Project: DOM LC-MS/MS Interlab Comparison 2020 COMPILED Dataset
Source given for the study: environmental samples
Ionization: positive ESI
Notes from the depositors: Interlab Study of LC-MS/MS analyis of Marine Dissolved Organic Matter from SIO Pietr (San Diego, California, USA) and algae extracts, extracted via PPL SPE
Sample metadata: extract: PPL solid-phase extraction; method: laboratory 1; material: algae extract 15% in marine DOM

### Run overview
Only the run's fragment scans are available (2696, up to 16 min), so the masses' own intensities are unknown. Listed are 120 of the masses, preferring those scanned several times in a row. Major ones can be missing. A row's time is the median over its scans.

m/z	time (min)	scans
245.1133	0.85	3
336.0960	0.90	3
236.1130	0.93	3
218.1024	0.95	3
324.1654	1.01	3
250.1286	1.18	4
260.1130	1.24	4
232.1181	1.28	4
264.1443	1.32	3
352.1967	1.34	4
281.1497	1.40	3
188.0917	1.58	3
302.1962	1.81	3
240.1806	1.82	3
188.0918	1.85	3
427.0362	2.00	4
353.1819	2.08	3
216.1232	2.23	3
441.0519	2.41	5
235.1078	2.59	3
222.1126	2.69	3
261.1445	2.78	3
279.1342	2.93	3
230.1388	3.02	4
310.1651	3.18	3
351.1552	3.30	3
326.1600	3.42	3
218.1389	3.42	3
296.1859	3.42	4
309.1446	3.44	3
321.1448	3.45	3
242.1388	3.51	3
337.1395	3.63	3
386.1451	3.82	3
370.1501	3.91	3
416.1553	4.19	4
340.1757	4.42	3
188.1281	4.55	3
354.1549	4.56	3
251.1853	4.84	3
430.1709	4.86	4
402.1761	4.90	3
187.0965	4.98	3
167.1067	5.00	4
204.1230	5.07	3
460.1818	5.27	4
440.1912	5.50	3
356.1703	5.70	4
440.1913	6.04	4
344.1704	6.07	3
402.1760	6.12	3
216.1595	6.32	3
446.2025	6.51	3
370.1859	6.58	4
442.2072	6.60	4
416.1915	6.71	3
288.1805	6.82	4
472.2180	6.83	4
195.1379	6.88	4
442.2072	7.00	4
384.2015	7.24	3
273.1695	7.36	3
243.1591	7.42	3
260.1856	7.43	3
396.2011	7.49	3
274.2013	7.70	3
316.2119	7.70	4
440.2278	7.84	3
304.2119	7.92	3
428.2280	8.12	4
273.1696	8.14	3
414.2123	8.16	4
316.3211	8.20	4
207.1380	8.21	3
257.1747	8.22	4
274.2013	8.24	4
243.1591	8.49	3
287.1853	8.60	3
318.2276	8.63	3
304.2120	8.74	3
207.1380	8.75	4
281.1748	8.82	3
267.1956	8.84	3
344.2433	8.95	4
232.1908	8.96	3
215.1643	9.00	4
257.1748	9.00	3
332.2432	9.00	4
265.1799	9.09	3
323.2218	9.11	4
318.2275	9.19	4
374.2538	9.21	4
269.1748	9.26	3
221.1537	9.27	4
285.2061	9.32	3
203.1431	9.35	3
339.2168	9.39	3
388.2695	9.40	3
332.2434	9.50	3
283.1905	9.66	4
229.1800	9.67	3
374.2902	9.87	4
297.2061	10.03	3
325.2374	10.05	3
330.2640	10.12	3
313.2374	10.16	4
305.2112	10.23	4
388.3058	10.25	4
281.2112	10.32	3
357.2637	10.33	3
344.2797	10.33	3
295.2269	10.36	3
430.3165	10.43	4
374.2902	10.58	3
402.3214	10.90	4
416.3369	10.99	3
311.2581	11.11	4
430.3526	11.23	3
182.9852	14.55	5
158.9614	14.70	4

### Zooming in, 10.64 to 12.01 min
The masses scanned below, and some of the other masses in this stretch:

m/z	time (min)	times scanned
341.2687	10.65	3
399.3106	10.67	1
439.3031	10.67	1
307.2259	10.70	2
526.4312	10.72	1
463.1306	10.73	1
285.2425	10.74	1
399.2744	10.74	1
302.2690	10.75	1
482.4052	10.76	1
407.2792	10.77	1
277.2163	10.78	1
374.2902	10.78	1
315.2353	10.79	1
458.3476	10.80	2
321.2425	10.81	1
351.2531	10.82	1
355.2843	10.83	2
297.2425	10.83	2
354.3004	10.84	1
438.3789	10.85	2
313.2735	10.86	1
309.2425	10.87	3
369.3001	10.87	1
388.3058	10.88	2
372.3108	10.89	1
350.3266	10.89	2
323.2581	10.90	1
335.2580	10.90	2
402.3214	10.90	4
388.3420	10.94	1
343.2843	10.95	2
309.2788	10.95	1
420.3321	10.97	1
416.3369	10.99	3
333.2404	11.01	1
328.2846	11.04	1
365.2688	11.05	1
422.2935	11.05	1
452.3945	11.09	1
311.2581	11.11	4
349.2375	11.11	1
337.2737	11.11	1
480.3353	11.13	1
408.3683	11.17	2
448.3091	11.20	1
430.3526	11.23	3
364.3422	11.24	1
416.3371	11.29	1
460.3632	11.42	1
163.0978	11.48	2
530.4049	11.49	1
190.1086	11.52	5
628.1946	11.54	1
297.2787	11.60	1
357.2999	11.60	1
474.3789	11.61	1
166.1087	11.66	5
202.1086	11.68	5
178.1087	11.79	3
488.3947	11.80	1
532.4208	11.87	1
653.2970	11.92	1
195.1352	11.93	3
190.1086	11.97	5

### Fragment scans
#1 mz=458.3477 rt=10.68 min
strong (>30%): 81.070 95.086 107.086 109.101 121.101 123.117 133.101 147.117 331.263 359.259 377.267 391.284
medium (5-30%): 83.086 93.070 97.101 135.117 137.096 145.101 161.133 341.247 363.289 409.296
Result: C25H48NO6+; most likely C25H44O6 as [M+NH4]+. No structure assigned.
Peak formulas, by exact mass: 409.296 C24H41O5+; 391.284 C24H39O4+; 363.289 C23H39O3+; 359.259 C23H35O3+; 331.263 C22H35O2+; 161.133 C12H17+; 147.117 C11H15+; 145.101 C11H13+; 137.096 C9H13O+; 135.117 C10H15+; 133.101 C10H13+; 123.117 C9H15+; 121.101 C9H13+; 109.101 C8H13+; 107.086 C8H11+; 97.101 C7H13+; 95.086 C7H11+; 93.070 C7H9+; 83.086 C6H11+; 81.070 C6H9+

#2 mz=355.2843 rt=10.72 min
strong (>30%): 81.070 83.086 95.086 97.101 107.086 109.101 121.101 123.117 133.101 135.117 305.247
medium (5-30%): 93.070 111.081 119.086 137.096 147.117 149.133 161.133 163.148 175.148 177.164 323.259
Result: C21H39O4+; most likely C21H38O4 as [M+H]+. No structure assigned.
Peak formulas, by exact mass: 305.247 C20H33O2+; 177.164 C13H21+ loss of C8H18O4; 175.148 C13H19+; 163.148 C12H19+ loss of C9H20O4; 161.133 C12H17+; 149.133 C11H17+; 147.117 C11H15+; 137.096 C9H13O+; 135.117 C10H15+; 133.101 C10H13+; 123.117 C9H15+; 121.101 C9H13+; 119.086 C9H11+; 111.081 C7H11O+; 109.101 C8H13+; 107.086 C8H11+; 97.101 C7H13+; 95.086 C7H11+; 93.070 C7H9+; 83.086 C6H11+; 81.070 C6H9+

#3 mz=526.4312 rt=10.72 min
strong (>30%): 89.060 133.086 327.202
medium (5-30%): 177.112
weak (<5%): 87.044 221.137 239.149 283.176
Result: C27H60NO8+; most likely C27H56O8 as [M+NH4]+. No structure assigned.
Peak formulas, by exact mass: 327.202 C14H31O8+ loss of C13H29N; 283.176 C12H27O7+; 239.149 C10H23O6+
Chance of each structure for C27H56O8 [M+NH4]+: 19% CCCCCCCCCCCCCOCCOCCOCCOCCOCCOCCOCCO; 10% CCCCCCCCCCCC(C)OCCOCCOCCOCCOCCOCCOCCO (in silico); 71% something else

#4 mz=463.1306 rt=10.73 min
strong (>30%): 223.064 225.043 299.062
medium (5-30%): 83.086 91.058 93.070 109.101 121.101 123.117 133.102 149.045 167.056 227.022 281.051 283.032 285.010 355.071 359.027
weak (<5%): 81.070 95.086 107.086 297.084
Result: By mass alone: 149.045 C5H9O5+, 133.102 C10H13+, 123.117 C9H15+, 121.101 C9H13+, 109.101 C8H13+, 93.070 C7H9+, 83.086 C6H11+. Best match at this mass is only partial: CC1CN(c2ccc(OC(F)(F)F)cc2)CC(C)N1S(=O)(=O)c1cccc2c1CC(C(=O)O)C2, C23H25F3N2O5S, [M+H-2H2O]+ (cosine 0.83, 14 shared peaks).

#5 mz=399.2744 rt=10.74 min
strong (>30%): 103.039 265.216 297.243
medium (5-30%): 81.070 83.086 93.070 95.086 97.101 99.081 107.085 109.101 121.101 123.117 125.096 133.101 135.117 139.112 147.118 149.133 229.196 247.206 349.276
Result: C22H39O6+; most likely C22H38O6 as [M+H]+. No structure assigned.
Peak formulas, by exact mass: 297.243 C18H33O3+ loss of C4H6O3; 265.216 C17H29O2+ loss of C5H10O4; 247.206 C17H27O+ loss of C5H12O5; 149.133 C11H17+; 147.118 C11H15+; 139.112 C9H15O+; 135.117 C10H15+; 133.101 C10H13+; 125.096 C8H13O+; 123.117 C9H15+; 121.101 C9H13+; 109.101 C8H13+; 107.085 C8H11+; 103.039 C4H7O3+; 99.081 C6H11O+; 97.101 C7H13+; 95.086 C7H11+; 93.070 C7H9+; 83.086 C6H11+; 81.070 C6H9+

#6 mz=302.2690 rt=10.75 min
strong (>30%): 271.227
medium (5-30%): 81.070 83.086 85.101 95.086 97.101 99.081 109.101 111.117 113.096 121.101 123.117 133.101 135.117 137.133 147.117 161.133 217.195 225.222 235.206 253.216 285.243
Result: Composition C17H36NO3+; not identified further.
Peak formulas, by exact mass: 285.243 C17H33O3+ loss of NH3; 271.227 C16H31O3+ loss of CH5N; 253.216 C16H29O2+; 235.206 C16H27O+; 225.222 C15H29O+ loss of C2H7NO2; 217.195 C16H25+; 161.133 C12H17+; 147.117 C11H15+; 137.133 C10H17+; 135.117 C10H15+; 133.101 C10H13+; 123.117 C9H15+; 121.101 C9H13+; 113.096 C7H13O+ loss of C10H23NO2; 111.117 C8H15+ loss of C9H21NO3; 109.101 C8H13+; 99.081 C6H11O+; 97.101 C7H13+; 95.086 C7H11+; 85.101 C6H13+; 83.086 C6H11+; 81.070 C6H9+

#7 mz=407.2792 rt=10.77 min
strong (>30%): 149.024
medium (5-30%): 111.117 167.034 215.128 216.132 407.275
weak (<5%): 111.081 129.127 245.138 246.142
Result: Ion formula probably C24H39O5+.
Peak formulas, by exact mass: 407.275 C24H39O5+ (precursor); 215.128 C11H19O4+ loss of C13H20O; 167.034 C8H7O4+; 149.024 C8H5O3+; 111.117 C8H15+

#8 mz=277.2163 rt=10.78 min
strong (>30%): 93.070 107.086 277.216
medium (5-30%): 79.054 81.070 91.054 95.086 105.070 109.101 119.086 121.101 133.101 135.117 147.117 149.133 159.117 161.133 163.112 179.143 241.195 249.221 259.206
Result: Composition C18H29O2+; not identified further.
Peak formulas, by exact mass: 277.216 C18H29O2+ (precursor); 259.206 C18H27O+ loss of H2O; 249.221 C17H29O+ loss of CO; 241.195 C18H25+ loss of 2 H2O; 179.143 C12H19O+ loss of C6H10O; 163.112 C11H15O+ loss of C7H14O; 161.133 C12H17+ loss of C6H12O2; 159.117 C12H15+ loss of C6H14O2; 149.133 C11H17+ loss of C7H12O2; 147.117 C11H15+ loss of C7H14O2; 135.117 C10H15+ loss of C8H14O2; 133.101 C10H13+ loss of C8H16O2; 121.101 C9H13+ loss of C9H16O2; 119.086 C9H11+ loss of C9H18O2; 109.101 C8H13+ loss of C10H16O2; 107.086 C8H11+ loss of C10H18O2; 105.070 C8H9+ loss of C10H20O2; 95.086 C7H11+ loss of C11H18O2; 93.070 C7H9+ loss of C11H20O2; 91.054 C7H7+ loss of C11H22O2; 81.070 C6H9+ loss of C12H20O2; 79.054 C6H7+ loss of C12H22O2

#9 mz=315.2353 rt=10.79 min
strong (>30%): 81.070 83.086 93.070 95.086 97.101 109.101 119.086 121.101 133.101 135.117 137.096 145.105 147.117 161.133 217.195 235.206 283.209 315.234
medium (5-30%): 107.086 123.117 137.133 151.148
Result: Precursor loses CH4O to 283.209. Formula candidates: C18H35O2S+ 0.87. Under C18H35O2S+: assigned product ions: 283.209 C17H31OS+, 235.206 C16H27O+, 217.195 C16H25+, 161.133 C12H17+, 151.148 C11H19+, 147.117 C11H15+, 145.105 C8H17S+, 137.133 C10H17+, 137.096 C9H13O+, 135.117 C10H15+, 133.101 C10H13+, 123.117 C9H15+, 121.101 C9H13+, 119.086 C9H11+, 109.101 C8H13+, 107.086 C8H11+, 97.101 C7H13+, 95.086 C7H11+, 93.070 C7H9+, 83.086 C6H11+, 81.070 C6H9+.

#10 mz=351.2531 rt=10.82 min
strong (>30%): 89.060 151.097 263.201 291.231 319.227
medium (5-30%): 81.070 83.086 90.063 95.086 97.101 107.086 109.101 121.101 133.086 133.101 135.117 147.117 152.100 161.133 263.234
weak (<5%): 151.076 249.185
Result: C21H35O4+; most likely C21H34O4 as [M+H]+. No structure assigned.
Peak formulas, by exact mass: 319.227 C20H31O3+ loss of CH4O; 291.231 C19H31O2+ loss of C2H4O2; 263.201 C17H27O2+ loss of C4H8O2; 249.185 C16H25O2+ loss of C5H10O2; 161.133 C12H17+ loss of C9H18O4; 151.097 C6H15O4+; 151.076 C9H11O2+; 147.117 C11H15+; 135.117 C10H15+; 133.101 C10H13+; 121.101 C9H13+; 109.101 C8H13+; 107.086 C8H11+; 97.101 C7H13+; 95.086 C7H11+; 83.086 C6H11+; 81.070 C6H9+

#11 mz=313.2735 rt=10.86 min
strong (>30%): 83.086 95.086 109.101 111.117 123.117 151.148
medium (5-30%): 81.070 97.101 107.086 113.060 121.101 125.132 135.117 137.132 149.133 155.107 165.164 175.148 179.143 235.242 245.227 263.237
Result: Composition C19H37O3+; not identified further.
Peak formulas, by exact mass: 263.237 C18H31O+; 245.227 C18H29+; 235.242 C17H31+ loss of C2H6O3; 165.164 C12H21+ loss of C7H16O3; 155.107 C9H15O2+ loss of C10H22O; 151.148 C11H19+ loss of C8H18O3; 149.133 C11H17+; 137.132 C10H17+ loss of C9H20O3; 135.117 C10H15+; 125.132 C9H17+ loss of C10H20O3; 123.117 C9H15+ loss of C10H22O3; 121.101 C9H13+; 113.060 C6H9O2+; 111.117 C8H15+; 109.101 C8H13+; 107.086 C8H11+; 97.101 C7H13+; 95.086 C7H11+; 83.086 C6H11+; 81.070 C6H9+

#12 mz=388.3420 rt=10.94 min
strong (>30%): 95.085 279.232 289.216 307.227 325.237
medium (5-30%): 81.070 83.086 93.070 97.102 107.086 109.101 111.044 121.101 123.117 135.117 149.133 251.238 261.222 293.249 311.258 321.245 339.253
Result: By mass alone: 135.117 C10H15+, 123.117 C9H15+, 121.101 C9H13+, 111.044 C6H7O2+, 109.101 C8H13+, 107.086 C8H11+, 97.102 C7H13+, 95.085 C7H11+, 93.070 C7H9+, 83.086 C6H11+, 81.070 C6H9+.

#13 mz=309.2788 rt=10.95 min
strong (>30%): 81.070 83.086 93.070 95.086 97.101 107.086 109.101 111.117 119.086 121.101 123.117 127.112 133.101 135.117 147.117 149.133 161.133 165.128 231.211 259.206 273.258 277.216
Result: Composition C20H37O2+; not identified further.
Peak formulas, by exact mass: 273.258 C20H33+ loss of 2 H2O; 231.211 C17H27+; 165.128 C11H17O+ loss of C9H20O; 161.133 C12H17+; 149.133 C11H17+ loss of C9H20O2; 147.117 C11H15+; 135.117 C10H15+ loss of C10H22O2; 133.101 C10H13+; 127.112 C8H15O+ loss of C12H22O; 123.117 C9H15+ loss of C11H22O2; 121.101 C9H13+ loss of C11H24O2; 119.086 C9H11+; 111.117 C8H15+ loss of C12H22O2; 109.101 C8H13+; 107.086 C8H11+; 97.101 C7H13+; 95.086 C7H11+; 93.070 C7H9+; 83.086 C6H11+; 81.070 C6H9+

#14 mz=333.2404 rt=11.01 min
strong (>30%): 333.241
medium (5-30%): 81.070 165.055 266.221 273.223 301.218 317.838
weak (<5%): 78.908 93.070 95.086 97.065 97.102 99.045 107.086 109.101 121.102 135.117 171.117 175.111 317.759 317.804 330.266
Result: Composition C19H34NaO3+; not identified further. This ion alone may not settle the call.
Peak formulas, by exact mass: 333.241 C19H34NaO3+ (precursor); 175.111 C12H15O+; 171.117 C13H15+; 135.117 C10H15+ loss of C9H19NaO3; 121.102 C9H13+; 109.101 C8H13+; 107.086 C8H11+; 99.045 C5H7O2+; 97.102 C7H13+; 97.065 C6H9O+; 95.086 C7H11+; 93.070 C7H9+; 81.070 C6H9+

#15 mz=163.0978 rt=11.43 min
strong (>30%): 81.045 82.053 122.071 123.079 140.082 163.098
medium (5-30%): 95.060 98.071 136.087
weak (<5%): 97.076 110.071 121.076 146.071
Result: Composition C8H11N4+; not identified further.
Peak formulas, by exact mass: 163.098 C8H11N4+ (precursor); 136.087 C7H10N3+ loss of HCN; 123.079 C6H9N3+•; 122.071 C6H8N3+ loss of C2H3N; 98.071 C4H8N3+ loss of C4H3N; 95.060 C5H7N2+ loss of C3H4N2; 81.045 C4H5N2+ loss of C4H6N2

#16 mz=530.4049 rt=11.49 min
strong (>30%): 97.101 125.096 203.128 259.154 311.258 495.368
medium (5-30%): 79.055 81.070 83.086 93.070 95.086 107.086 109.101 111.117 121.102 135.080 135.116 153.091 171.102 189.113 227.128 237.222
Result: C29H56NO7+; most likely C29H52O7 as [M+NH4]+. No structure assigned. Likely class: Glycerolipids.
Peak formulas, by exact mass: 495.368 C29H51O6+ loss of H2O + NH3; 311.258 C19H35O3+; 259.154 C13H23O5+; 237.222 C16H29O+; 227.128 C12H19O4+; 203.128 C10H19O4+; 189.113 C9H17O4+; 171.102 C9H15O3+; 153.091 C9H13O2+; 135.116 C10H15+; 135.080 C9H11O+; 125.096 C8H13O+; 121.102 C9H13+; 111.117 C8H15+; 109.101 C8H13+; 107.086 C8H11+; 97.101 C7H13+; 95.086 C7H11+; 93.070 C7H9+; 83.086 C6H11+; 81.070 C6H9+; 79.055 C6H7+

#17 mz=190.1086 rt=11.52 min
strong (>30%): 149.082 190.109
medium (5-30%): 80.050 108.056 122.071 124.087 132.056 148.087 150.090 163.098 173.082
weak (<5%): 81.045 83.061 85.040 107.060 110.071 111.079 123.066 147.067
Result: Composition C9H12N5+; not identified further.
Peak formulas, by exact mass: 190.109 C9H12N5+ (precursor); 173.082 C9H9N4+ loss of NH3; 163.098 C8H11N4+ loss of HCN; 149.082 C7H9N4+ loss of C2H3N; 148.087 C8H10N3+ loss of CH2N2; 132.056 C7H6N3+ loss of C2H6N2; 124.087 C6H10N3+ loss of C3H2N2; 122.071 C6H8N3+ loss of C3H4N2; 110.071 C5H8N3+ loss of C4H4N2; 108.056 C5H6N3+ loss of C4H6N2; 107.060 C6H7N2+ loss of C3H5N3; 80.050 C5H6N+ loss of C4H6N4

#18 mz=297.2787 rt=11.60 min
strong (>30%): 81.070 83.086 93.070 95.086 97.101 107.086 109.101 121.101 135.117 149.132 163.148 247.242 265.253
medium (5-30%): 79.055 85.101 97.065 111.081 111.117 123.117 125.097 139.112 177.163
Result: Composition C19H37O2+; not identified further. Likely class: Fatty Acyls.
Peak formulas, by exact mass: 265.253 C18H33O+ loss of CH4O; 247.242 C18H31+; 163.148 C12H19+; 149.132 C11H17+; 139.112 C9H15O+ loss of C10H22O; 135.117 C10H15+; 125.097 C8H13O+ loss of C11H24O; 123.117 C9H15+ loss of C10H22O2; 121.101 C9H13+; 111.117 C8H15+ loss of C11H22O2; 111.081 C7H11O+ loss of C12H26O; 109.101 C8H13+ loss of C11H24O2; 107.086 C8H11+; 97.101 C7H13+; 97.065 C6H9O+; 95.086 C7H11+; 93.070 C7H9+; 85.101 C6H13+; 83.086 C6H11+; 81.070 C6H9+; 79.055 C6H7+

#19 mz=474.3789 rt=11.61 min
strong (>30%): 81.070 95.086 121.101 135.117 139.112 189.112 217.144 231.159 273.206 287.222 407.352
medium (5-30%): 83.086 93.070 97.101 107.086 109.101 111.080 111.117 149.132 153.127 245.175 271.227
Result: Ion formula probably C26H52NO6+.
Peak formulas, by exact mass: 287.222 C16H31O4+ loss of C10H21NO2; 273.206 C15H29O4+; 271.227 C16H31O3+; 245.175 C13H25O4+; 231.159 C12H23O4+; 217.144 C11H21O4+; 189.112 C9H17O4+; 153.127 C10H17O+; 149.132 C11H17+; 139.112 C9H15O+; 135.117 C10H15+; 121.101 C9H13+; 111.117 C8H15+; 111.080 C7H11O+; 109.101 C8H13+; 107.086 C8H11+; 97.101 C7H13+; 95.086 C7H11+; 93.070 C7H9+; 83.086 C6H11+; 81.070 C6H9+

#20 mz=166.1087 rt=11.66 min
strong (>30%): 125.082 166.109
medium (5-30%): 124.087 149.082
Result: Composition C7H12N5+; not identified further.
Peak formulas, by exact mass: 166.109 C7H12N5+ (precursor); 149.082 C7H9N4+ loss of NH3; 125.082 C5H9N4+ loss of C2H3N; 124.087 C6H10N3+ loss of CH2N2

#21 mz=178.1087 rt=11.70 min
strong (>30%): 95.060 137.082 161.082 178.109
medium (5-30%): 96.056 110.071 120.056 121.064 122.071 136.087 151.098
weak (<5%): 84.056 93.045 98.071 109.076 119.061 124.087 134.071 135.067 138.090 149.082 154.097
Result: Composition C8H12N5+; not identified further.
Peak formulas, by exact mass: 178.109 C8H12N5+ (precursor); 161.082 C8H9N4+ loss of NH3; 151.098 C7H11N4+ loss of HCN; 137.082 C6H9N4+ loss of C2H3N; 136.087 C7H10N3+ loss of CH2N2; 124.087 C6H10N3+ loss of C2H2N2; 122.071 C6H8N3+ loss of C2H4N2; 120.056 C6H6N3+ loss of C2H6N2; 110.071 C5H8N3+ loss of C3H4N2; 109.076 C6H9N2+ loss of C2H3N3; 96.056 C4H6N3+ loss of C4H6N2; 95.060 C5H7N2+ loss of C3H5N3

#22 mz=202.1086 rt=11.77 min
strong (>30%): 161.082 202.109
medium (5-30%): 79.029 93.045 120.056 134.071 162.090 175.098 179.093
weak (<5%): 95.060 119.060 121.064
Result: Composition C10H12N5+; not identified further.
Peak formulas, by exact mass: 202.109 C10H12N5+ (precursor); 175.098 C9H11N4+ loss of HCN; 161.082 C8H9N4+ loss of C2H3N; 134.071 C7H8N3+ loss of C3H4N2; 120.056 C6H6N3+ loss of C4H6N2; 93.045 C5H5N2+ loss of C5H7N3; 79.029 C4H3N2+ loss of C6H9N3

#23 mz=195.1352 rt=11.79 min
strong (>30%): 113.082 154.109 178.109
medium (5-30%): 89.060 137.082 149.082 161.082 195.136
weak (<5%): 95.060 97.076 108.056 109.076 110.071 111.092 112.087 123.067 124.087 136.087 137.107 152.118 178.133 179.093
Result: Composition C8H15N6+; not identified further.
Peak formulas, by exact mass: 195.136 C8H15N6+ (precursor); 178.109 C8H12N5+ loss of NH3; 154.109 C6H12N5+ loss of C2H3N; 149.082 C7H9N4+ loss of CH6N2; 137.082 C6H9N4+ loss of C2H6N2; 136.087 C7H10N3+ loss of CH5N3; 113.082 C4H9N4+ loss of C4H6N2; 112.087 C5H10N3+ loss of C3H5N3; 108.056 C5H6N3+ loss of C3H9N3; 95.060 C5H7N2+ loss of C3H8N4

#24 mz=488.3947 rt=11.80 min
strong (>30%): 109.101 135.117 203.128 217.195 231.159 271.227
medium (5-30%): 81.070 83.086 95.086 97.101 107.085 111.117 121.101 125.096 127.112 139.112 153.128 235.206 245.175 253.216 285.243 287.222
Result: Composition C27H54NO6+; not identified further.
Peak formulas, by exact mass: 287.222 C16H31O4+; 285.243 C17H33O3+; 271.227 C16H31O3+; 253.216 C16H29O2+; 245.175 C13H25O4+; 235.206 C16H27O+; 231.159 C12H23O4+; 217.195 C16H25+; 203.128 C10H19O4+; 153.128 C10H17O+; 139.112 C9H15O+; 135.117 C10H15+; 127.112 C8H15O+; 125.096 C8H13O+; 121.101 C9H13+; 111.117 C8H15+; 109.101 C8H13+; 107.085 C8H11+; 97.101 C7H13+; 95.086 C7H11+; 83.086 C6H11+; 81.070 C6H9+

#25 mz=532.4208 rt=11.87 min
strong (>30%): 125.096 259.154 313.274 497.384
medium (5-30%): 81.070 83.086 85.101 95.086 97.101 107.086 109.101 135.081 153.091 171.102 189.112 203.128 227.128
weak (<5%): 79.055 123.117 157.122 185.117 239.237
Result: C29H58NO7+; most likely C29H54O7 as [M+NH4]+. No structure assigned. Likely class: Glycerolipids.
Peak formulas, by exact mass: 497.384 C29H53O6+ loss of H2O + NH3; 313.274 C19H37O3+; 259.154 C13H23O5+; 227.128 C12H19O4+; 203.128 C10H19O4+; 189.112 C9H17O4+; 171.102 C9H15O3+; 153.091 C9H13O2+; 135.081 C9H11O+; 125.096 C8H13O+; 109.101 C8H13+; 107.086 C8H11+; 97.101 C7H13+; 95.086 C7H11+; 85.101 C6H13+; 83.086 C6H11+; 81.070 C6H9+
Chance of each structure for C29H54O7 [M+NH4]+: 5% CCCCCCCCCCCCCCCC(=O)OCC(CO)OC(=O)CCCCCCCC(=O)OC (in silico); 5% CCCCCCCCCCCCCCCC(=O)OC(CO)COC(=O)CCCCCCCC(=O)OC (in silico); 90% something else

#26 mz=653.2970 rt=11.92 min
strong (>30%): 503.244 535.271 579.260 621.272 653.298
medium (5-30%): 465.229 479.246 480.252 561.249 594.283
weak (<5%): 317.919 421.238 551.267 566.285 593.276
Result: C37H41N4O7+; most likely C37H40N4O7 as [M+H]+. No structure assigned. Likely class: Tetrapyrroles and derivatives.
Peak formulas, by exact mass: 653.298 C37H41N4O7+ (precursor); 621.272 C36H37N4O6+ loss of CH4O; 594.283 C35H38N4O5+•; 593.276 C35H37N4O5+ loss of C2H4O2; 579.260 C34H35N4O5+ loss of C3H6O2; 561.249 C34H33N4O4+ loss of C3H8O3
Chance of each structure for C37H40N4O7 [M+H]+: 30% C=Cc1c(C)c2cc3nc(c4c5nc(cc6[nH]c(cc1[nH]2)c(C)c6CC)C(C)=C5C(=O)OC4(OC)C(=O)OC)C(CCC(=O)OC)C3C; 24% C=Cc1c2[nH]c(c1C)C=C1N=C(C(=C(O)C(=O)OC)C3=NC(=CC4=NC(=C2)C(C)=C4CC)C(C)=C3C(=O)OC)C(CCC(=O)OC)C1C; 3% CCC1=C(C=O)c2cc3[nH]c(cc4nc(c5c6[nH]c(cc1n2)c(C)c6C(=O)C5(OC)C(=O)OC)C(CCC(=O)OC)C4C)c(C)c3CC (in silico); 43% something else

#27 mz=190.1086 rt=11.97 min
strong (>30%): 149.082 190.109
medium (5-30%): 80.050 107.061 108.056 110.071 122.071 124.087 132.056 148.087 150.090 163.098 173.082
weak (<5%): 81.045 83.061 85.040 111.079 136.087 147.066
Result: Composition C9H12N5+; not identified further.
Peak formulas, by exact mass: 190.109 C9H12N5+ (precursor); 173.082 C9H9N4+ loss of NH3; 163.098 C8H11N4+ loss of HCN; 150.090 C7H10N4+•; 149.082 C7H9N4+ loss of C2H3N; 148.087 C8H10N3+ loss of CH2N2; 132.056 C7H6N3+ loss of C2H6N2; 124.087 C6H10N3+ loss of C3H2N2; 122.071 C6H8N3+ loss of C3H4N2; 110.071 C5H8N3+ loss of C4H4N2; 108.056 C5H6N3+ loss of C4H6N2; 107.061 C6H7N2+ loss of C3H5N3; 80.050 C5H6N+ loss of C4H6N4

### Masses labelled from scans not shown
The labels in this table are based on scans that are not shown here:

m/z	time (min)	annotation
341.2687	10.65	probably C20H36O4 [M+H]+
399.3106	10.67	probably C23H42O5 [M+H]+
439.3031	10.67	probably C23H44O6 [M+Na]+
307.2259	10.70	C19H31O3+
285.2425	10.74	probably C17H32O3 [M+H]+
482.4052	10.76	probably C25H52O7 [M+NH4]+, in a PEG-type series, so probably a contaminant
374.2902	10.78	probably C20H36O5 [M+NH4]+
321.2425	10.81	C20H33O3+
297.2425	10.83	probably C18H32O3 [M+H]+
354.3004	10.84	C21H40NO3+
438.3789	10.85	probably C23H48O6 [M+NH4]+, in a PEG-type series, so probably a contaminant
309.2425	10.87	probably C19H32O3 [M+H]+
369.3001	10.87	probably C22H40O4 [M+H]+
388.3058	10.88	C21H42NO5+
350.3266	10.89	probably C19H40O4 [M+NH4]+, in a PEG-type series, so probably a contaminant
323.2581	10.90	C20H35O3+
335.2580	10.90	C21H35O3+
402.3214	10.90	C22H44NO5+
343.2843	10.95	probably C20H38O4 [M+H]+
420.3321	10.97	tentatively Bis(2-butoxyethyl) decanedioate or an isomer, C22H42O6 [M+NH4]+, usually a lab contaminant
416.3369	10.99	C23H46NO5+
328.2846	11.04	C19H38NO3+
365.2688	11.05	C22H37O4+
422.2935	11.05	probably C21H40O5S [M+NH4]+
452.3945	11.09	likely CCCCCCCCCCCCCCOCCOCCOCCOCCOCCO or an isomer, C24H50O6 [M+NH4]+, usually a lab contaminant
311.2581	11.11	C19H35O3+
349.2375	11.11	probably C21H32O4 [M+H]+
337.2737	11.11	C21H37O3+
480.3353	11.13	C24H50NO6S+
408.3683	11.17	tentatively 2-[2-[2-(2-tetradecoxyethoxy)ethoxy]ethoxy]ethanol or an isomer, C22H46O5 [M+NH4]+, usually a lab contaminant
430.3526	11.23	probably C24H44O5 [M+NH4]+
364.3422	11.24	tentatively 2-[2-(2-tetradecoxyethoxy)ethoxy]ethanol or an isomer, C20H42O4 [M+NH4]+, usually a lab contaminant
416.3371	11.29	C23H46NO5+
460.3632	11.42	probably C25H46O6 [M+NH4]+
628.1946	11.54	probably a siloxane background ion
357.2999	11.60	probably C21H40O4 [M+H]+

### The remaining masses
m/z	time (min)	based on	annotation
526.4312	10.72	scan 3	probably C27H56O8 [M+NH4]+, in a PEG-type series, so probably a contaminant
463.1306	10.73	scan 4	unlabelled
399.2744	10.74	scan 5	probably C22H38O6 [M+H]+
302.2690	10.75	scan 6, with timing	probably [M+NH4]+ of the molecule that gives 285.2425 (C17H32O3)
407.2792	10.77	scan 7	tentatively C24H39O5+
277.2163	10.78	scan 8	C18H29O2+
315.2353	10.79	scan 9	unlabelled
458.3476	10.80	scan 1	probably C25H44O6 [M+NH4]+
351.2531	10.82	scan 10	probably C21H34O4 [M+H]+
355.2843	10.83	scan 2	probably C21H38O4 [M+H]+
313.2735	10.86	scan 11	C19H37O3+
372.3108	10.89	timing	probably [M+NH4]+ of the molecule that gives 355.2843 (C21H38O4)
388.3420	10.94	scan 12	unlabelled
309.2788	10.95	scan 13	C20H37O2+
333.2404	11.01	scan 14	probably C19H34NaO3+
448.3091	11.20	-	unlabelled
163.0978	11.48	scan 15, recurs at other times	C8H11N4+ (perhaps background, or a peak's tail)
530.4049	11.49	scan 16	probably C29H52O7 [M+NH4]+
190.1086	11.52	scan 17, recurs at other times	C9H12N5+ (perhaps background, or a peak's tail)
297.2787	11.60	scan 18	C19H37O2+
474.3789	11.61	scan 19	tentatively C26H52NO6+
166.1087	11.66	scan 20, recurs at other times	C7H12N5+ (perhaps background, or a peak's tail)
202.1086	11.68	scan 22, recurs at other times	C10H12N5+ (perhaps background, or a peak's tail)
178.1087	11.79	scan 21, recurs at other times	C8H12N5+ (perhaps background, or a peak's tail)
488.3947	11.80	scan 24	C27H54NO6+
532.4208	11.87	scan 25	probably C29H54O7 [M+NH4]+
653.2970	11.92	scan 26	probably C37H40N4O7 [M+H]+
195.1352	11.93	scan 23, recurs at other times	C8H15N6+ (perhaps background, or a peak's tail)
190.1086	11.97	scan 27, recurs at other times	C9H12N5+ (perhaps background, or a peak's tail)

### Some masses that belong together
- At 10.74 min, 2 masses probably come from one molecule, C17H32O3: 285.2425 [M+H]+ and 302.2690 [M+NH4]+.
- At 10.83 min, 2 masses probably come from one molecule, C21H38O4: 355.2843 [M+H]+ and 372.3108 [M+NH4]+.